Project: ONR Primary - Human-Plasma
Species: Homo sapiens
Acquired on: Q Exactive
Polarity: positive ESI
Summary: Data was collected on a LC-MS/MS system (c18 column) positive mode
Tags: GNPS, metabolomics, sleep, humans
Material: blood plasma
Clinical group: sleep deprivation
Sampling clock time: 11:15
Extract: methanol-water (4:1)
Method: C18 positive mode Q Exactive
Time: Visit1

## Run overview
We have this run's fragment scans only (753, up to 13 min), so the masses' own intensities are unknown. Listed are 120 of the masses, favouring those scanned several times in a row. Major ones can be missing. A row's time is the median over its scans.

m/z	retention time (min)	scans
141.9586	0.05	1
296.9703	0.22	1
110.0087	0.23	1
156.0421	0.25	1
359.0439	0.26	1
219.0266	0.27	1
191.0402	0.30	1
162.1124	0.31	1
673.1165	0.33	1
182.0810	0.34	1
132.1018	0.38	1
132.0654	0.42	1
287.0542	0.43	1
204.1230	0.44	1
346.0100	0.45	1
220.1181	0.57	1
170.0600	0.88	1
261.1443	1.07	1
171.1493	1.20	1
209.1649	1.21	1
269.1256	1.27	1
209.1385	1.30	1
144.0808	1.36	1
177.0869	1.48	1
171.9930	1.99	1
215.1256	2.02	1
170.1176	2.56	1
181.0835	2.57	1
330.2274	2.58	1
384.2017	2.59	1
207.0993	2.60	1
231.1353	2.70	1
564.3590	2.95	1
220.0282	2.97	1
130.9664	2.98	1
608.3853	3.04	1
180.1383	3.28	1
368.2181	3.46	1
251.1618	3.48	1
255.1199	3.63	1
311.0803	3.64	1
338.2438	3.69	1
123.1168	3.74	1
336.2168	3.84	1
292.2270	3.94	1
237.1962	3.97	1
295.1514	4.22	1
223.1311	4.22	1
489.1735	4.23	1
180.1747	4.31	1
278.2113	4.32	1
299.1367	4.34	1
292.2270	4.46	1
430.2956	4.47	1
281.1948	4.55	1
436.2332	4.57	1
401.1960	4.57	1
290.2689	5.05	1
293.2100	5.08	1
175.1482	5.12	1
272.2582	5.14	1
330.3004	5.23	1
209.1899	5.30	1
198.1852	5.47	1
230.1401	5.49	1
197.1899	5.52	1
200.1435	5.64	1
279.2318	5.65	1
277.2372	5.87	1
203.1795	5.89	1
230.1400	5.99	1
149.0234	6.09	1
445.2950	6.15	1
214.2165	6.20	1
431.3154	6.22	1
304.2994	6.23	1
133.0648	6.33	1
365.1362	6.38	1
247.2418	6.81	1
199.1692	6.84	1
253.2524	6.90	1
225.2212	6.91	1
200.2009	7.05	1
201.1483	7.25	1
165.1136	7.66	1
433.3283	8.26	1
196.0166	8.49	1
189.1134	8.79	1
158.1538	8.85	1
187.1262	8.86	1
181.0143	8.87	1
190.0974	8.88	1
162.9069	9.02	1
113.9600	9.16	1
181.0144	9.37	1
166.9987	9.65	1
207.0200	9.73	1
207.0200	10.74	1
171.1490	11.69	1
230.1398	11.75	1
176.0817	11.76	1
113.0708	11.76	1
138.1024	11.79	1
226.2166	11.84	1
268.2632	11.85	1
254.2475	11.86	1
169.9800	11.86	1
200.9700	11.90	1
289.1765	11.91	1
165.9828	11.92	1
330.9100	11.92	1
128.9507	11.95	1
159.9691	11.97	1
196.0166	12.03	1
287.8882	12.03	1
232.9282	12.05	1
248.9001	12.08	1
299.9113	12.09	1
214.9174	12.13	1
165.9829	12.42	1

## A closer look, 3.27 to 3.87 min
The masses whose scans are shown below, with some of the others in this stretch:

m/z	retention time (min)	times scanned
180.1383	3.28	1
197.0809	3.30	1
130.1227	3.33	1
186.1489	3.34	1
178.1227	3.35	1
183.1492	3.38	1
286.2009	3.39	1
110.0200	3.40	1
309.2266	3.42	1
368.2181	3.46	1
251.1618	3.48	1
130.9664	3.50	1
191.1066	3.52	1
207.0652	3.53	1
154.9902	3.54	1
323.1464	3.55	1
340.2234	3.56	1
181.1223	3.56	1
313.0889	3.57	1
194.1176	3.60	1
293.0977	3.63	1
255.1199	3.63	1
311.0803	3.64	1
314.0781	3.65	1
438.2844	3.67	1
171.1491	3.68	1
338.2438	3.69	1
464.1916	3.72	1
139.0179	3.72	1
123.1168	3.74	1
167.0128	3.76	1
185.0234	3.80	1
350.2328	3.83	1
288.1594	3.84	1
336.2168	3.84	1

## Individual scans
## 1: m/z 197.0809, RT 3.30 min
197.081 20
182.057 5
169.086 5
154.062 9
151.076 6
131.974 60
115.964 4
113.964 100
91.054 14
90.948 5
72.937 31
Likely formula C10H12O4 ([M+H]+, ion C10H13O4+). Much of the strong signal is not assigned to this ion.

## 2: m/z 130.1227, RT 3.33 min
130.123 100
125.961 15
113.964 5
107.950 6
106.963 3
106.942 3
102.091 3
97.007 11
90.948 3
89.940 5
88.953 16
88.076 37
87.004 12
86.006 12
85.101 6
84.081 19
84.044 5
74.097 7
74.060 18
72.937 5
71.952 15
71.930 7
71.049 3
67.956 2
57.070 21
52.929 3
Likely formula C7H15NO ([M+H]+, ion C7H16NO+).

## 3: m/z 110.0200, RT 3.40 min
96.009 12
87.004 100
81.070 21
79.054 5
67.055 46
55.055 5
Reads as inorganic or metal-containing ion. This scan alone may not settle the call.

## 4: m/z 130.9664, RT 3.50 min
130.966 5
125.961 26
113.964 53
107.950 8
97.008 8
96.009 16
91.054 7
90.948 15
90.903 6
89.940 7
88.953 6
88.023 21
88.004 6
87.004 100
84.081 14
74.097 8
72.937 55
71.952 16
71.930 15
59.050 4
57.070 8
Probably not a sample metabolite as such: iron adduct ion, FeC2H5NO2+.

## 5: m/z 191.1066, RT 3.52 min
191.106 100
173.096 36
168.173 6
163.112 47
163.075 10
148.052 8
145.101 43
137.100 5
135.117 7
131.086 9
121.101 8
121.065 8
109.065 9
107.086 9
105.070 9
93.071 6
Composition C12H15O2+; not identified further. This scan alone may not settle the call.
Peaks: 93.071 C7H9+ loss of C5H6O2 | 105.070 C8H9+ loss of C4H6O2 | 107.086 C8H11+ loss of C4H4O2 | 109.065 C7H9O+ loss of C5H6O | 121.065 C8H9O+ loss of C4H6O | 121.101 C9H13+ loss of C3H2O2 | 131.086 C10H11+ loss of C2H4O2 | 135.117 C10H15+ loss of C2O2 | 145.101 C11H13+ loss of CH2O2 | 148.052 C9H8O2+• | 163.075 C10H11O2+ loss of C2H4 | 163.112 C11H15O+ loss of CO | 173.096 C12H13O+ loss of H2O | 191.106 C12H15O2+ (precursor)

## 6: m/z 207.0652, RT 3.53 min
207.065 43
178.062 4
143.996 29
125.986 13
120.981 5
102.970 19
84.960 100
Probably not a sample metabolite as such: calcium adduct ion, CaC5H15N2O4+.

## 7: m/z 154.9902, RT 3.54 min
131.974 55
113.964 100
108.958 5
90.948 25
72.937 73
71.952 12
Reads as inorganic or metal-containing ion.

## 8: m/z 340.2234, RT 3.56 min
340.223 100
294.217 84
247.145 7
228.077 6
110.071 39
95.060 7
Likely formula C17H29N3O4 ([M+H]+, ion C17H30N3O4+).
Peaks: 95.060 C5H7N2+ | 110.071 C5H8N3+ | 247.145 C14H19N2O2+ | 294.217 C16H28N3O2+ loss of CH2O2 | 340.223 C17H30N3O4+ (precursor)

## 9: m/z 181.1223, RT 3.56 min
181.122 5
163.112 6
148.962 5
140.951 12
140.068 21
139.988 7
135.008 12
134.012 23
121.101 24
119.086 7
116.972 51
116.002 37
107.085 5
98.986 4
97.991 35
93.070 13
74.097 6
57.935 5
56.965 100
Tentative composition C11H17O2+. Another ion of the same compound would help confirm this. Much of the strong signal is not assigned to this ion.

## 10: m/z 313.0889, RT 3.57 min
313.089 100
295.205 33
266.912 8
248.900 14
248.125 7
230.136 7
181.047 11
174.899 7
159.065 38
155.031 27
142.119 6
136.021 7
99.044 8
Tentative composition C12H18NaO8+.

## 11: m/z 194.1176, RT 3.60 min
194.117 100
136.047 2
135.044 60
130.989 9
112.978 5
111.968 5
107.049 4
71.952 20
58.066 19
Likely formula C11H16NO2 ([M]+, ion C11H16NO2+).
Peaks: 58.066 C3H8N+ | 107.049 C7H7O+ loss of C4H9NO | 135.044 C8H7O2+ loss of C3H9N | 194.117 C11H16NO2+ (precursor)
Chance of each structure for C11H16NO2 [M]+: (4-carboxyphenyl)methyl-trimethylazanium, C[N+](C)(C)Cc1ccc(C(=O)O)cc1, p=0.48 | (3-carboxyphenyl)methyl-trimethylazanium, C[N+](C)(C)Cc1cccc(C(=O)O)c1, p=0.03 | not listed, p=0.49

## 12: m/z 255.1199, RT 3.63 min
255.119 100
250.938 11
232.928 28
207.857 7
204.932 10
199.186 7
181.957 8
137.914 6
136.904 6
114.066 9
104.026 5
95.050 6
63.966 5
Low-mass fragments fit 114.066 C4H8N3O+.

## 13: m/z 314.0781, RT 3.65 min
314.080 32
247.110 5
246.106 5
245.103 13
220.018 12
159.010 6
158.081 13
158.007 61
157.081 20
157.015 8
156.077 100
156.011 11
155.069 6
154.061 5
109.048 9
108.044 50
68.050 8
Low-mass fragments fit 158.081 C7H12NO3+, 156.077 C6H10N3O2+, 108.044 C6H6NO+, 68.050 C4H6N+.

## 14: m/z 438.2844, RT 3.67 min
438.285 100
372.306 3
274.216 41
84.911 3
Tentative composition C24H40NO6+. This scan alone may not settle the call.
Peaks: 274.216 C18H28NO+ | 438.285 C24H40NO6+ (precursor)

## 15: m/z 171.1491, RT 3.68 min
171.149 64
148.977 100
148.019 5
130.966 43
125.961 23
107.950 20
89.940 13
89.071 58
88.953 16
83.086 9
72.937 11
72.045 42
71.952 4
Tentative composition C9H19N2O+. Much of the strong signal is not assigned to this ion.

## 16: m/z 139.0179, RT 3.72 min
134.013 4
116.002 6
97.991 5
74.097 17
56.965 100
Reads as inorganic or metal-containing ion.

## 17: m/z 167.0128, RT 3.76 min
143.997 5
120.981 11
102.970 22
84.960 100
Reads as inorganic or metal-containing ion.

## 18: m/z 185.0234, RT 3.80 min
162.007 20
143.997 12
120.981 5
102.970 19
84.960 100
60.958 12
Probably not a sample metabolite as such: calcium adduct ion, CaC5H9N2O3+.

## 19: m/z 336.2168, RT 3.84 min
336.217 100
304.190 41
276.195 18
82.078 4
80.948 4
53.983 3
Likely formula C19H29NO4 ([M+H]+, ion C19H30NO4+).
Peaks: 276.195 C17H26NO2+ loss of C2H4O2 | 304.190 C18H26NO3+ loss of CH4O | 336.217 C19H30NO4+ (precursor)
Chance of each structure for C19H29NO4 [M+H]+: CCCC(=O)C1=C(N2CCCCC2)CC(C)(C)C(C(=O)OC)C1=O, p=0.44 | COC1CCC2CC3C4CC5OCOC5CC4CCN3CC2C1=O, p=0.12 | methyl 7-[5-(3-oxooct-1-enyl)-1,3-oxazol-4-yl]heptanoate, CCCCCC(=O)C=Cc1ocnc1CCCCCCC(=O)OC, p=0.06 | methyl 12-(4-hydroxyanilino)-12-oxododecanoate, COC(=O)CCCCCCCCCCC(=O)Nc1ccc(O)cc1, p=0.04 | not listed, p=0.34

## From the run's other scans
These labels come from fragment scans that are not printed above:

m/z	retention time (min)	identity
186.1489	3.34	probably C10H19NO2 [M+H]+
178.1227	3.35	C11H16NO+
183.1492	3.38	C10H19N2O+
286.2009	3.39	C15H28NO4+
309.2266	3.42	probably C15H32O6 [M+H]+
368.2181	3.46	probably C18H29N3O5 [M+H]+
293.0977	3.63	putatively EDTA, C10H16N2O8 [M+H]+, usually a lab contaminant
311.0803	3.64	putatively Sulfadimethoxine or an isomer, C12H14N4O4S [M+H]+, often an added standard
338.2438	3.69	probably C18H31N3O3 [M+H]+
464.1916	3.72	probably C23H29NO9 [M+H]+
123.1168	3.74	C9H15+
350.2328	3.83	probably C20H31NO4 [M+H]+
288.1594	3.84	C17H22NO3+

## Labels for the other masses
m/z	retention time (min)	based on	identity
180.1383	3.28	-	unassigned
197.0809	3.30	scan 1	probably C10H12O4 [M+H]+ (the spectrum may be mixed)
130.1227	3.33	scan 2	probably C7H15NO [M+H]+
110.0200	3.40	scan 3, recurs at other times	probably an inorganic or metal-containing ion (perhaps background, or a peak's tail)
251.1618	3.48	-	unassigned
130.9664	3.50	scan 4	probably an iron adduct ion
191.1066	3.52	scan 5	probably C12H15O2+
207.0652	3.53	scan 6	probably a calcium adduct ion
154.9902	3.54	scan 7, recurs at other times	probably an inorganic or metal-containing ion (perhaps background, or a peak's tail)
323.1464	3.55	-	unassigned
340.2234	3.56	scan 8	probably C17H29N3O4 [M+H]+
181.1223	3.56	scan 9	tentatively C11H17O2+ (the spectrum may be mixed)
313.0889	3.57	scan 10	tentatively C12H18NaO8+
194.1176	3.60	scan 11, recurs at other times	probably C11H16NO2 [M]+ (perhaps background, or a peak's tail)
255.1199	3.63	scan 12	unassigned
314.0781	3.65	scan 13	unassigned
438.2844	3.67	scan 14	tentatively C24H40NO6+
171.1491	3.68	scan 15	tentatively C9H19N2O+ (the spectrum may be mixed)
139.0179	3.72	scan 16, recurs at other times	probably an inorganic or metal-containing ion (perhaps background, or a peak's tail)
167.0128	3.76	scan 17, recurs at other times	probably an inorganic or metal-containing ion (perhaps background, or a peak's tail)
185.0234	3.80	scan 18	probably a calcium adduct ion
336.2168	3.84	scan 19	probably C19H29NO4 [M+H]+